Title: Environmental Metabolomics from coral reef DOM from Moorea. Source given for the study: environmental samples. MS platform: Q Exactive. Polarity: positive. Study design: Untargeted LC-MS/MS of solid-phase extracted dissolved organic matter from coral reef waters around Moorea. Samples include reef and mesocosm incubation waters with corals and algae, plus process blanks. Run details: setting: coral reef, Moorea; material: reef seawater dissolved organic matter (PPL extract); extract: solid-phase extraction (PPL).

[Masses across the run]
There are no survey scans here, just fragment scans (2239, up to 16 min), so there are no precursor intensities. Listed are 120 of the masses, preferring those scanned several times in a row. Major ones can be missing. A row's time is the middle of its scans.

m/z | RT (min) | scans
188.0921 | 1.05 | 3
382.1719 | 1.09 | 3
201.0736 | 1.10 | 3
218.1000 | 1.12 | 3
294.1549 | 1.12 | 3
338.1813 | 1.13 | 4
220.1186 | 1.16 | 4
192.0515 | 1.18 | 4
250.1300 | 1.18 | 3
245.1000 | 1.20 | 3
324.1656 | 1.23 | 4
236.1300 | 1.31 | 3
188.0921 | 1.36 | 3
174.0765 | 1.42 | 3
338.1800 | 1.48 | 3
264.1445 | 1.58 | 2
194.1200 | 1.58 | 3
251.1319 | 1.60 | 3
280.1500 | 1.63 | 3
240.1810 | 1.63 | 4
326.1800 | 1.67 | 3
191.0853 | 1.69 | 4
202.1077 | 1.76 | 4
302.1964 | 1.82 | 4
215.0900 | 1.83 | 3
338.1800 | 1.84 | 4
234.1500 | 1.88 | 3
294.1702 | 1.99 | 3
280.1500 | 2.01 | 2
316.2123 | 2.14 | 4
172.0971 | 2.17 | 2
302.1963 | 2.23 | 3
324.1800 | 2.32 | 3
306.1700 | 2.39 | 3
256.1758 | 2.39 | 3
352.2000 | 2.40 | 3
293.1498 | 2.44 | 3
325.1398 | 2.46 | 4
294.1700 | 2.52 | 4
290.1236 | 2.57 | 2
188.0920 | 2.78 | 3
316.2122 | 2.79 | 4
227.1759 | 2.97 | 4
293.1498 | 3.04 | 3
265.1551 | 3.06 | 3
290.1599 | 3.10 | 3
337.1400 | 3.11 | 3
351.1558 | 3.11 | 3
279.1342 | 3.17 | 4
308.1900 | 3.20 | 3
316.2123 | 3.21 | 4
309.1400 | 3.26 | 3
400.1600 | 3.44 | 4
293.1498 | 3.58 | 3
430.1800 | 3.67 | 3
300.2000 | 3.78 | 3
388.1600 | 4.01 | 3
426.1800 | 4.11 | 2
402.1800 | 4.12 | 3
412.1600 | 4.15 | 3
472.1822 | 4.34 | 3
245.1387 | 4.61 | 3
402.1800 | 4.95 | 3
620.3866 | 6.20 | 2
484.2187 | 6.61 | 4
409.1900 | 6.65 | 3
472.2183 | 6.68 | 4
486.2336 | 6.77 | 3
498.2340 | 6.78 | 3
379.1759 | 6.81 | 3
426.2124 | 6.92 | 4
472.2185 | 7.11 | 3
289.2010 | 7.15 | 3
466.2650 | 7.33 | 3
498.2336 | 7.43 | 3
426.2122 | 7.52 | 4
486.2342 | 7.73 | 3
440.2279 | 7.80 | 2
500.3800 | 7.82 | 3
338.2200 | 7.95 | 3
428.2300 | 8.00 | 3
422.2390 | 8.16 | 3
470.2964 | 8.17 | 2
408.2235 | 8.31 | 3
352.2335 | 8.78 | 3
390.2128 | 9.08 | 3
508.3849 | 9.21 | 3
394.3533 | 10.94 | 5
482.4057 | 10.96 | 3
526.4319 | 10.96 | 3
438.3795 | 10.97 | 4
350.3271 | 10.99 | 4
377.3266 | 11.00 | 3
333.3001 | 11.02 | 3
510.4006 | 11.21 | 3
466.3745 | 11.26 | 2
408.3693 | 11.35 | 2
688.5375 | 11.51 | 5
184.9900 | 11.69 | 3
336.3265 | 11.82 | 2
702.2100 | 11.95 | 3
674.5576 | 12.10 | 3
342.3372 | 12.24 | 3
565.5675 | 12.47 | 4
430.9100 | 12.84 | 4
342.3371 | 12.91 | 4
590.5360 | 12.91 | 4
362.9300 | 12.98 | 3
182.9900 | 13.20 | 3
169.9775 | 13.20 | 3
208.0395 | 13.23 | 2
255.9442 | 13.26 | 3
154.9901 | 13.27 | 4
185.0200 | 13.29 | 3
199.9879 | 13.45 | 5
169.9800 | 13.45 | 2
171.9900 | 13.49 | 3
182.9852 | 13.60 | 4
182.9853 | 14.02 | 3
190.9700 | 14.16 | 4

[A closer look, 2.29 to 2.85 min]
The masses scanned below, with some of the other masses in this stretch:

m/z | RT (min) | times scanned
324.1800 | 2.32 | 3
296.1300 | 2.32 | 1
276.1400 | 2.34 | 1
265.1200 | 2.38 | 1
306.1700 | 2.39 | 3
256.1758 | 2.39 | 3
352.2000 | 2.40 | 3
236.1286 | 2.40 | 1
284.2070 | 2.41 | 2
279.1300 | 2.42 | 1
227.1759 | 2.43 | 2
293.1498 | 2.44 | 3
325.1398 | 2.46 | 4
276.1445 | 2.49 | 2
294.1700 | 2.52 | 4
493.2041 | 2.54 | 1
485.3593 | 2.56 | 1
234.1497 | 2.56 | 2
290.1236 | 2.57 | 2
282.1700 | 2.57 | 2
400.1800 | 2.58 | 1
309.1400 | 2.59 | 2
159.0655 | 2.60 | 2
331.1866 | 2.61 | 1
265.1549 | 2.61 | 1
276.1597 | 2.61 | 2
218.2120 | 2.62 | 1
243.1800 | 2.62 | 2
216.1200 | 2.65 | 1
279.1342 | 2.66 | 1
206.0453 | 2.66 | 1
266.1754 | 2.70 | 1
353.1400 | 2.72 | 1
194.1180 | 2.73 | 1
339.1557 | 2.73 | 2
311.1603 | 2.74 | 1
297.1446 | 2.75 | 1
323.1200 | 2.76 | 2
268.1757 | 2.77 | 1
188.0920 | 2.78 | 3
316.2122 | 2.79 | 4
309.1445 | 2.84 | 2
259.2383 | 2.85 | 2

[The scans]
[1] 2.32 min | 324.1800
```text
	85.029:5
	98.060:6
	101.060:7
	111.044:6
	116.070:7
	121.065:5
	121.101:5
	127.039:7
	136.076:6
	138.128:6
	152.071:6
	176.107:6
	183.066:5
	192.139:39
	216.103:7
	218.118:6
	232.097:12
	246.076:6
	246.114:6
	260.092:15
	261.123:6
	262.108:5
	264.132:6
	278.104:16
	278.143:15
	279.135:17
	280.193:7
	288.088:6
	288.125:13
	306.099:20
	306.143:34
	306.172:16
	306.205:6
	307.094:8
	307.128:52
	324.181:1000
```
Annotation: Best ion formula, uncertain: C17H26NO5+. Another ion of the same compound would help confirm this.

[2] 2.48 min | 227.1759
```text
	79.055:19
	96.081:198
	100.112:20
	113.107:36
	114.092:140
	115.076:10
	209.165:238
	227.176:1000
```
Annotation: Ion formula C12H23N2O2+; adduct and structure open. Confidence 0.99.
Peak formulas, by exact mass: m/z 227.176 C12H23N2O2+ precursor | m/z 209.165 C12H21N2O+ | m/z 115.076 C6H11O2+ | m/z 114.092 C6H12NO+ | m/z 113.107 C6H13N2+ | m/z 100.112 C6H14N+ | m/z 96.081 C6H10N+ | m/z 79.055 C6H7+

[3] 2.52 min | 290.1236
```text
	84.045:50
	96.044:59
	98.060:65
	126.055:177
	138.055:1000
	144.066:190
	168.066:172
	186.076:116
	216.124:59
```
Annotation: Ion formula C12H20NO7+; adduct and structure open. Confidence 1.00. Likely class: Organooxygen compounds.
Peak formulas, by exact mass: m/z 216.124 C10H18NO4+ | m/z 186.076 C8H12NO4+ | m/z 168.066 C8H10NO3+ | m/z 144.066 C6H10NO3+ | m/z 138.055 C7H8NO2+ | m/z 126.055 C6H8NO2+ | m/z 98.060 C5H8NO+ | m/z 96.044 C5H6NO+ | m/z 84.045 C4H6NO+

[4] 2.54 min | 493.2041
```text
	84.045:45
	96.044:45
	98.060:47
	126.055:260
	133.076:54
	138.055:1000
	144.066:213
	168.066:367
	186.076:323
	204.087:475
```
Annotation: Ion formula C20H33N2O12+; adduct and structure open. Confidence 1.00. Likely class: Organooxygen compounds.
Peak formulas, by exact mass: m/z 204.087 C8H14NO5+ | m/z 186.076 C8H12NO4+ | m/z 168.066 C8H10NO3+ | m/z 144.066 C6H10NO3+ | m/z 138.055 C7H8NO2+ | m/z 133.076 C8H9N2+ | m/z 126.055 C6H8NO2+ | m/z 98.060 C5H8NO+ | m/z 96.044 C5H6NO+ | m/z 84.045 C4H6NO+

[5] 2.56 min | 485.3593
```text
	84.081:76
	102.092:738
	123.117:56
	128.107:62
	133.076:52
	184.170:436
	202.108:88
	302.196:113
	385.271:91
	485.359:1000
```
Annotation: Likely formula C26H48N2O6 ([M+H]+, ion C26H49N2O6+). Confidence 0.98. Likely class: Piperidines.
Peak formulas, by exact mass: m/z 485.359 C26H49N2O6+ precursor | m/z 385.271 C20H37N2O5+ | m/z 302.196 C15H28NO5+ | m/z 202.108 C9H16NO4+ | m/z 184.170 C11H22NO+ | m/z 133.076 C8H9N2+ | m/z 128.107 C7H14NO+ | m/z 123.117 C9H15+ | m/z 102.092 C5H12NO+ | m/z 84.081 C5H10N+
Structure candidates for C26H48N2O6 [M+H]+, most likely first: 0.49 CC1(C)CC(OC(=O)CCC(=O)OC2CC(C)(C)N(CCO)C(C)(C)C2)CC(C)(C)N1CCO | 0.05 CCON1C(C)(C)CC(OC(=O)CCC(=O)OC2CC(C)(C)N(OCC)C(C)(C)C2)CC1(C)C | 0.46 something else

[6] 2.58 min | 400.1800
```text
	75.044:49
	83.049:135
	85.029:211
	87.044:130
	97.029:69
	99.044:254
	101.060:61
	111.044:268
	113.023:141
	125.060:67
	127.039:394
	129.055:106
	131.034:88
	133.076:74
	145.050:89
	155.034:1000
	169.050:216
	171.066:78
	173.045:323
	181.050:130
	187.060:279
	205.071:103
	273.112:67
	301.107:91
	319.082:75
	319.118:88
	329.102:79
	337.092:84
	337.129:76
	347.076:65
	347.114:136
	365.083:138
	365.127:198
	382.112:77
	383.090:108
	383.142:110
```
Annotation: Likely formula C15H26O11 ([M+NH4]+, ion C15H30NO11+). Confidence 0.98. Likely class: Organooxygen compounds.
Peak formulas, by exact mass: m/z 205.071 C8H13O6+ | m/z 187.060 C8H11O5+ | m/z 181.050 C9H9O4+ | m/z 173.045 C7H9O5+ | m/z 171.066 C8H11O4+ | m/z 169.050 C8H9O4+ | m/z 155.034 C7H7O4+ | m/z 145.050 C6H9O4+ | m/z 131.034 C5H7O4+ | m/z 129.055 C6H9O3+ | m/z 127.039 C6H7O3+ | m/z 125.060 C7H9O2+ | m/z 113.023 C5H5O3+ | m/z 111.044 C6H7O2+ | m/z 101.060 C5H9O2+ | m/z 99.044 C5H7O2+ | m/z 97.029 C5H5O2+ | m/z 87.044 C4H7O2+ | m/z 85.029 C4H5O2+ | m/z 83.049 C5H7O+ | m/z 75.044 C3H7O2+

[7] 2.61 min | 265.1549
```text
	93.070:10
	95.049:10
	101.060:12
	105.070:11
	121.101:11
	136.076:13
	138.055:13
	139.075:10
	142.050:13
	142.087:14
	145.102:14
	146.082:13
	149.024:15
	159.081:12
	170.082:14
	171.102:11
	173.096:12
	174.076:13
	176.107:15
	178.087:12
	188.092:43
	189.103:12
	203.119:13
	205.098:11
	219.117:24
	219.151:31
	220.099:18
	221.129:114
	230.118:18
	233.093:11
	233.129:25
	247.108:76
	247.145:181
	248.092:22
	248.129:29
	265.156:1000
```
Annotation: Ion formula C14H21N2O3+; adduct and structure open. Confidence 0.99.
Peak formulas, by exact mass: m/z 265.156 C14H21N2O3+ precursor | m/z 248.129 C14H18NO3+ | m/z 247.145 C14H19N2O2+ | m/z 233.129 C13H17N2O2+ | m/z 230.118 C14H16NO2+ | m/z 221.129 C12H17N2O2+ | m/z 205.098 C11H13N2O2+ | m/z 203.119 C12H15N2O+ | m/z 189.103 C11H13N2O+ | m/z 178.087 C10H12NO2+ | m/z 176.107 C11H14NO+ | m/z 173.096 C12H13O+ | m/z 171.102 C9H15O3+ | m/z 170.082 C8H12NO3+ | m/z 159.081 C11H11O+ | m/z 149.024 C8H5O3+ | m/z 146.082 C6H12NO3+ | m/z 145.102 C11H13+ | m/z 142.087 C7H12NO2+ | m/z 142.050 C6H8NO3+ | m/z 139.075 C8H11O2+ | m/z 138.055 C7H8NO2+ | m/z 136.076 C8H10NO+ | m/z 121.101 C9H13+ | m/z 105.070 C8H9+ | m/z 101.060 C5H9O2+ | m/z 95.049 C6H7O+ | m/z 93.070 C7H9+

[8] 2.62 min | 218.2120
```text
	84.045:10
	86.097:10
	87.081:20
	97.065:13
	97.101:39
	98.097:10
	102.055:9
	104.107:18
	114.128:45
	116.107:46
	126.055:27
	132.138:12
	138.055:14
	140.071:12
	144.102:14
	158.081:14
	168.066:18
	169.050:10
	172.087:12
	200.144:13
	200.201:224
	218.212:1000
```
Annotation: Likely formula C12H27NO2 ([M+H]+, ion C12H28NO2+). Confidence 0.99.
Peak formulas, by exact mass: m/z 218.212 C12H28NO2+ precursor | m/z 200.201 C12H26NO+ | m/z 132.138 C7H18NO+ | m/z 116.107 C6H14NO+ | m/z 114.128 C7H16N+ | m/z 104.107 C5H14NO+ | m/z 98.097 C6H12N+ | m/z 97.101 C7H13+ | m/z 97.065 C6H9O+ | m/z 87.081 C5H11O+ | m/z 86.097 C5H12N+

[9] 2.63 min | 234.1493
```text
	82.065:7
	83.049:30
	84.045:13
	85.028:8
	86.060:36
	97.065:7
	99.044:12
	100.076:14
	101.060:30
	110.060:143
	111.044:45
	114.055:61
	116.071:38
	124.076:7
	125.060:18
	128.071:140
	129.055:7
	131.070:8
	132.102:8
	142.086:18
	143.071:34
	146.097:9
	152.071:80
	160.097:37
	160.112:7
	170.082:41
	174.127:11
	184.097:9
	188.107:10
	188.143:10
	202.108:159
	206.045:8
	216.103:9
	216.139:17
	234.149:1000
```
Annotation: Ion formula C14H20NO2+; adduct and structure open. Confidence 0.99.
Peak formulas, by exact mass: m/z 234.149 C14H20NO2+ precursor | m/z 216.139 C14H18NO+ | m/z 188.143 C13H18N+ | m/z 188.107 C12H14NO+ | m/z 174.127 C12H16N+ | m/z 160.112 C11H14N+ | m/z 152.071 C8H10NO2+ | m/z 146.097 C10H12N+ | m/z 142.086 C7H12NO2+ | m/z 132.102 C6H14NO2+ | m/z 128.071 C6H10NO2+ | m/z 125.060 C7H9O2+ | m/z 124.076 C7H10NO+ | m/z 116.071 C5H10NO2+ | m/z 114.055 C5H8NO2+ | m/z 111.044 C6H7O2+ | m/z 110.060 C6H8NO+ | m/z 101.060 C5H9O2+ | m/z 100.076 C5H10NO+ | m/z 99.044 C5H7O2+ | m/z 97.065 C6H9O+ | m/z 86.060 C4H8NO+ | m/z 85.028 C4H5O2+ | m/z 84.045 C4H6NO+ | m/z 83.049 C5H7O+ | m/z 82.065 C5H8N+

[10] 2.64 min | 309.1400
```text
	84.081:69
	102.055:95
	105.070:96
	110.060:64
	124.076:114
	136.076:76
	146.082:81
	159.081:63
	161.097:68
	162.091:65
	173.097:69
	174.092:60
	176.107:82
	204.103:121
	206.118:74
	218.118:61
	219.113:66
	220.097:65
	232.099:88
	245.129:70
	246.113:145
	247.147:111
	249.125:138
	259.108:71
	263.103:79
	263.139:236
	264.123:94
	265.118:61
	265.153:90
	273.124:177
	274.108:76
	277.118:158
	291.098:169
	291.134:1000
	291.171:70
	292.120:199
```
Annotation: Likely metal adduct ion. Confidence 0.69.

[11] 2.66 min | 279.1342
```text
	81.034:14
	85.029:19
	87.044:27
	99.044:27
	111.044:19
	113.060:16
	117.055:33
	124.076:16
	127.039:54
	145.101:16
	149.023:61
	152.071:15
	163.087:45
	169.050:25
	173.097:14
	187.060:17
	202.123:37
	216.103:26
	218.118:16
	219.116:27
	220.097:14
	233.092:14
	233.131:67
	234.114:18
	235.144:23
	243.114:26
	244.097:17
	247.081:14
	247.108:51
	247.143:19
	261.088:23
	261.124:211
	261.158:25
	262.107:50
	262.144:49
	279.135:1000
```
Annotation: Likely formula C14H18N2O4 ([M+H]+, ion C14H19N2O4+). Confidence 0.74.
Peak formulas, by exact mass: m/z 279.135 C14H19N2O4+ precursor | m/z 262.107 C14H16NO4+ | m/z 261.124 C14H17N2O3+ | m/z 247.108 C13H15N2O3+ | m/z 244.097 C14H14NO3+ | m/z 235.144 C13H19N2O2+ | m/z 234.114 C13H16NO3+ | m/z 233.092 C12H13N2O3+ | m/z 220.097 C12H14NO3+ | m/z 218.118 C13H16NO2+ | m/z 216.103 C13H14NO2+ | m/z 202.123 C13H16NO+ | m/z 173.097 C12H13O+ | m/z 169.050 C8H9O4+ | m/z 163.087 C9H11N2O+ | m/z 152.071 C8H10NO2+ | m/z 149.023 C8H5O3+ | m/z 145.101 C11H13+ | m/z 127.039 C6H7O3+ | m/z 124.076 C7H10NO+ | m/z 117.055 C5H9O3+ | m/z 113.060 C6H9O2+ | m/z 111.044 C6H7O2+ | m/z 99.044 C5H7O2+ | m/z 87.044 C4H7O2+ | m/z 85.029 C4H5O2+ | m/z 81.034 C5H5O+

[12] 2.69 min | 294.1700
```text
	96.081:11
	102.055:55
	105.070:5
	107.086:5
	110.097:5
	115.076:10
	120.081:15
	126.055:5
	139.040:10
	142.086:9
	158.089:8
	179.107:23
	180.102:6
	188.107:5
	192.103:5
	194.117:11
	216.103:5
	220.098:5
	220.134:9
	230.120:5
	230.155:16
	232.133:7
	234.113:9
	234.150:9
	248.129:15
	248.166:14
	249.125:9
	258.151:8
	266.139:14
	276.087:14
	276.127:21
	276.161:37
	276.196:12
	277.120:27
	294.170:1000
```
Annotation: Best ion formula, uncertain: C16H24NO4+. Confidence 0.89.
Peak formulas, by exact mass: m/z 294.170 C16H24NO4+ precursor | m/z 276.161 C16H22NO3+ | m/z 266.139 C14H20NO4+ | m/z 248.129 C14H18NO3+ | m/z 234.150 C14H20NO2+ | m/z 234.113 C13H16NO3+ | m/z 232.133 C14H18NO2+ | m/z 230.155 C15H20NO+ | m/z 220.134 C13H18NO2+ | m/z 220.098 C12H14NO3+ | m/z 216.103 C13H14NO2+ | m/z 194.117 C11H16NO2+ | m/z 192.103 C11H14NO2+ | m/z 188.107 C12H14NO+ | m/z 180.102 C10H14NO2+ | m/z 179.107 C11H15O2+ | m/z 142.086 C7H12NO2+ | m/z 139.040 C7H7O3+ | m/z 126.055 C6H8NO2+ | m/z 120.081 C8H10N+ | m/z 115.076 C6H11O2+ | m/z 110.097 C7H12N+ | m/z 107.086 C8H11+ | m/z 105.070 C8H9+ | m/z 102.055 C4H8NO2+ | m/z 96.081 C6H10N+

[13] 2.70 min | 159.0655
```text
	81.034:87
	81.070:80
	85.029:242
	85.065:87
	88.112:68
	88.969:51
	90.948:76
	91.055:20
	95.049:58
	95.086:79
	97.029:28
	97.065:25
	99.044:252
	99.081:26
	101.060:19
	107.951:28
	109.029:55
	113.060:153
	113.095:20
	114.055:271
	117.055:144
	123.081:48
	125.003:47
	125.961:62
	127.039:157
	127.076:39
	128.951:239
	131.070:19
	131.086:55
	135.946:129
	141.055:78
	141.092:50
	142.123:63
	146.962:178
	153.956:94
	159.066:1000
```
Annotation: Likely formula C7H10O4 ([M+H]+, ion C7H11O4+).

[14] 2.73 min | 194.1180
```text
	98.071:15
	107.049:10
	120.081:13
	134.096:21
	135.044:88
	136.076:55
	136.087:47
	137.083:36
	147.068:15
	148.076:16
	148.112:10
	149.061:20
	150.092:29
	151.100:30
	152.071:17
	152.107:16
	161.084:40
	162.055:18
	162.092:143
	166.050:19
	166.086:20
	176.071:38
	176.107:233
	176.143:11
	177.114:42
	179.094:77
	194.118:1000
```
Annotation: Ion formula C11H16NO2+; adduct and structure open. Confidence 1.00.
Peak formulas, by exact mass: m/z 194.118 C11H16NO2+ precursor | m/z 179.094 C10H13NO2+• | m/z 176.107 C11H14NO+ | m/z 166.086 C9H12NO2+ | m/z 162.092 C10H12NO+ | m/z 161.084 C10H11NO+• | m/z 152.107 C9H14NO+ | m/z 152.071 C8H10NO2+ | m/z 151.100 C9H13NO+• | m/z 150.092 C9H12NO+ | m/z 149.061 C9H9O2+ | m/z 148.112 C10H14N+ | m/z 148.076 C9H10NO+ | m/z 137.083 C8H11NO+• | m/z 136.076 C8H10NO+ | m/z 135.044 C8H7O2+ | m/z 134.096 C9H12N+ | m/z 120.081 C8H10N+ | m/z 107.049 C7H7O+

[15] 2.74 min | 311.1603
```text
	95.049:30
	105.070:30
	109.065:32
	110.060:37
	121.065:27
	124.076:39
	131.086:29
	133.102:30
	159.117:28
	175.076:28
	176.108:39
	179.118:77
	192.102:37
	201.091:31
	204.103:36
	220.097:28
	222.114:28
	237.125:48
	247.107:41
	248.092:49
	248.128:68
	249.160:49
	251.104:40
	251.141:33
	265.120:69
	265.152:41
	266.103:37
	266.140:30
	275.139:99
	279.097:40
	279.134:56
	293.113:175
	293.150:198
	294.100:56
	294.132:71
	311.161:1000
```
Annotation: Ion formula C15H23N2O5+; adduct and structure open. Another ion of the same compound would help confirm this. Confidence 0.93.
Peak formulas, by exact mass: m/z 311.161 C15H23N2O5+ precursor | m/z 293.150 C15H21N2O4+ | m/z 279.134 C14H19N2O4+ | m/z 275.139 C15H19N2O3+ | m/z 266.140 C14H20NO4+ | m/z 266.103 C13H16NO5+ | m/z 249.160 C14H21N2O2+ | m/z 248.128 C14H18NO3+ | m/z 248.092 C13H14NO4+ | m/z 222.114 C12H16NO3+ | m/z 220.097 C12H14NO3+ | m/z 204.103 C12H14NO2+ | m/z 201.091 C13H13O2+ | m/z 192.102 C11H14NO2+ | m/z 179.118 C10H15N2O+ | m/z 176.108 C11H14NO+ | m/z 175.076 C11H11O2+ | m/z 159.117 C12H15+ | m/z 133.102 C10H13+ | m/z 131.086 C10H11+ | m/z 124.076 C7H10NO+ | m/z 121.065 C8H9O+ | m/z 110.060 C6H8NO+ | m/z 109.065 C7H9O+ | m/z 105.070 C8H9+ | m/z 95.049 C6H7O+

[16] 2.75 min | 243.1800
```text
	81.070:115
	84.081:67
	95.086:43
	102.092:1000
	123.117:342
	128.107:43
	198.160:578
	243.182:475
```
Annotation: Fragments with one fitting formula: 102.092 C5H12NO+, 84.081 C5H10N+.

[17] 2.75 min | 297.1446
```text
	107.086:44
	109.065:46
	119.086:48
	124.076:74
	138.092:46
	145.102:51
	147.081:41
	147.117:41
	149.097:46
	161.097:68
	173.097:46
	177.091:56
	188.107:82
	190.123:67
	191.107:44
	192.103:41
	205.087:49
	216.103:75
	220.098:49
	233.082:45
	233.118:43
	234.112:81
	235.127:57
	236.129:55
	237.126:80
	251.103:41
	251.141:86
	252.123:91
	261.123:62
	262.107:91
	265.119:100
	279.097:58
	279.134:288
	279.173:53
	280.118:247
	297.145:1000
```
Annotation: Ion formula C14H21N2O5+; adduct and structure open. Confidence 0.99.
Peak formulas, by exact mass: m/z 297.145 C14H21N2O5+ precursor | m/z 280.118 C14H18NO5+ | m/z 279.134 C14H19N2O4+ | m/z 265.119 C13H17N2O4+ | m/z 262.107 C14H16NO4+ | m/z 261.123 C14H17N2O3+ | m/z 252.123 C13H18NO4+ | m/z 251.103 C12H15N2O4+ | m/z 236.129 C13H18NO3+ | m/z 234.112 C13H16NO3+ | m/z 233.082 C13H13O4+ | m/z 220.098 C12H14NO3+ | m/z 216.103 C13H14NO2+ | m/z 205.087 C12H13O3+ | m/z 191.107 C12H15O2+ | m/z 190.123 C12H16NO+ | m/z 188.107 C12H14NO+ | m/z 177.091 C11H13O2+ | m/z 173.097 C12H13O+ | m/z 161.097 C11H13O+ | m/z 149.097 C10H13O+ | m/z 147.117 C11H15+ | m/z 147.081 C10H11O+ | m/z 145.102 C11H13+ | m/z 138.092 C8H12NO+ | m/z 124.076 C7H10NO+ | m/z 119.086 C9H11+ | m/z 109.065 C7H9O+ | m/z 107.086 C8H11+

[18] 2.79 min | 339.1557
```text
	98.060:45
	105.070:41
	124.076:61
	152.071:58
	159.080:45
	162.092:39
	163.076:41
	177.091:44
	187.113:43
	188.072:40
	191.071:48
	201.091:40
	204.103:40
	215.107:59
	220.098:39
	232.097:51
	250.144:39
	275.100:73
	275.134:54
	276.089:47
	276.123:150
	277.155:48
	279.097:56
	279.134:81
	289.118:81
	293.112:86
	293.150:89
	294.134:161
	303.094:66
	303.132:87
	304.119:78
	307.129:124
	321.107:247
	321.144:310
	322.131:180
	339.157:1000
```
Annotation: Ion formula C16H23N2O6+; adduct and structure open. Confidence 0.94.
Peak formulas, by exact mass: m/z 339.157 C16H23N2O6+ precursor | m/z 321.144 C16H21N2O5+ | m/z 307.129 C15H19N2O5+ | m/z 304.119 C16H18NO5+ | m/z 294.134 C15H20NO5+ | m/z 293.150 C15H21N2O4+ | m/z 289.118 C15H17N2O4+ | m/z 279.134 C14H19N2O4+ | m/z 279.097 C13H15N2O5+ | m/z 277.155 C15H21N2O3+ | m/z 276.123 C15H18NO4+ | m/z 250.144 C14H20NO3+ | m/z 232.097 C13H14NO3+ | m/z 220.098 C12H14NO3+ | m/z 215.107 C14H15O2+ | m/z 204.103 C12H14NO2+ | m/z 201.091 C13H13O2+ | m/z 191.071 C11H11O3+ | m/z 188.072 C11H10NO2+ | m/z 187.113 C13H15O+ | m/z 177.091 C11H13O2+ | m/z 163.076 C10H11O2+ | m/z 162.092 C10H12NO+ | m/z 159.080 C11H11O+ | m/z 152.071 C8H10NO2+ | m/z 124.076 C7H10NO+ | m/z 105.070 C8H9+ | m/z 98.060 C5H8NO+
Structure candidates for C16H22N2O6 [M+H]+, most likely first: 0.13 Pyriferine b, C=C1CCC(OC)C(=O)C1=C(O)C1(C)NC(=O)CCC(N)C(=O)O1 | 0.87 something else

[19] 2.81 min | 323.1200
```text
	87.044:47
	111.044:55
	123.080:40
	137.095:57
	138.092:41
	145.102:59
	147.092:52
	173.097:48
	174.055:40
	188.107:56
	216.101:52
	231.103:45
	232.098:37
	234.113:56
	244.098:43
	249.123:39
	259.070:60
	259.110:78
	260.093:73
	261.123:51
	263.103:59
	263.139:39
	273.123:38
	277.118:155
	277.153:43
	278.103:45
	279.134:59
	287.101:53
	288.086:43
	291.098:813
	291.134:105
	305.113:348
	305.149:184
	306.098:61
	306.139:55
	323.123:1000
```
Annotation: Fragments with one fitting formula: 147.092 C9H11N2+, 145.102 C11H13+, 138.092 C8H12NO+, 111.044 C6H7O2+, 87.044 C4H7O2+.

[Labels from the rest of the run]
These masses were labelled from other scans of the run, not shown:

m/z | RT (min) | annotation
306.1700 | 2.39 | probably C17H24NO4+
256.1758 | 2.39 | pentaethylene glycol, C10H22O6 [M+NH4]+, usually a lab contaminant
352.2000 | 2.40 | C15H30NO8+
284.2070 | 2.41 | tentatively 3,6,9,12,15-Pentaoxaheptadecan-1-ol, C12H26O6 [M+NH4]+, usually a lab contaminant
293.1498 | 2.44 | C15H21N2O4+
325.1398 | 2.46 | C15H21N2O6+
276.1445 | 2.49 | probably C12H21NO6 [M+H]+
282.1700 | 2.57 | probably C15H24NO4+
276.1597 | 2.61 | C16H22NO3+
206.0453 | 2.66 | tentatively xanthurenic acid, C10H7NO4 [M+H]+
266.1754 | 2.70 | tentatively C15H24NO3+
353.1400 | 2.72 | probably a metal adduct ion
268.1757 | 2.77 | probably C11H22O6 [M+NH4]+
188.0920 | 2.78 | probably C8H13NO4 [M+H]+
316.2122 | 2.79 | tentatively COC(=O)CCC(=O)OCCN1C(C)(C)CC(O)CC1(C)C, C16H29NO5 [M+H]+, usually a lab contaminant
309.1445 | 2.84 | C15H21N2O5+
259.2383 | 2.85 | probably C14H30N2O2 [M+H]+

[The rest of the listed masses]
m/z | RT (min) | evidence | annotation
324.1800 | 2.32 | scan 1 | tentatively C17H26NO5+
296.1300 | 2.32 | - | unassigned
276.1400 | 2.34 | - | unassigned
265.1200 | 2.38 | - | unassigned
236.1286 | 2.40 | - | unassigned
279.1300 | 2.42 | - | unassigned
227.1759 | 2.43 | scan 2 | C12H23N2O2+
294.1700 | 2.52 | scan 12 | tentatively C16H24NO4+
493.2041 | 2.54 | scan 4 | C20H33N2O12+
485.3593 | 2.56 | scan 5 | probably C26H48N2O6 [M+H]+
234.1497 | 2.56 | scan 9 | C14H20NO2+
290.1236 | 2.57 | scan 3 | C12H20NO7+
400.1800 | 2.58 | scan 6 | probably C15H26O11 [M+NH4]+
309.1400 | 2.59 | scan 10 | probably a metal adduct ion
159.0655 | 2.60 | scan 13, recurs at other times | probably C7H10O4 [M+H]+ (perhaps background, or a peak's tail)
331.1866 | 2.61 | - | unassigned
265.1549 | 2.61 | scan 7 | C14H21N2O3+
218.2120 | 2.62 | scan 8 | probably C12H27NO2 [M+H]+
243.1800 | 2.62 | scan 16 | unassigned
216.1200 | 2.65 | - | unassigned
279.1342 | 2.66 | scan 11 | probably C14H18N2O4 [M+H]+
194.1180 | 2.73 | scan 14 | C11H16NO2+
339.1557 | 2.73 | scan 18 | C16H23N2O6+
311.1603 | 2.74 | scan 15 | probably C15H23N2O5+
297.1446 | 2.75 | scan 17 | C14H21N2O5+
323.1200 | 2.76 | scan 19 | unassigned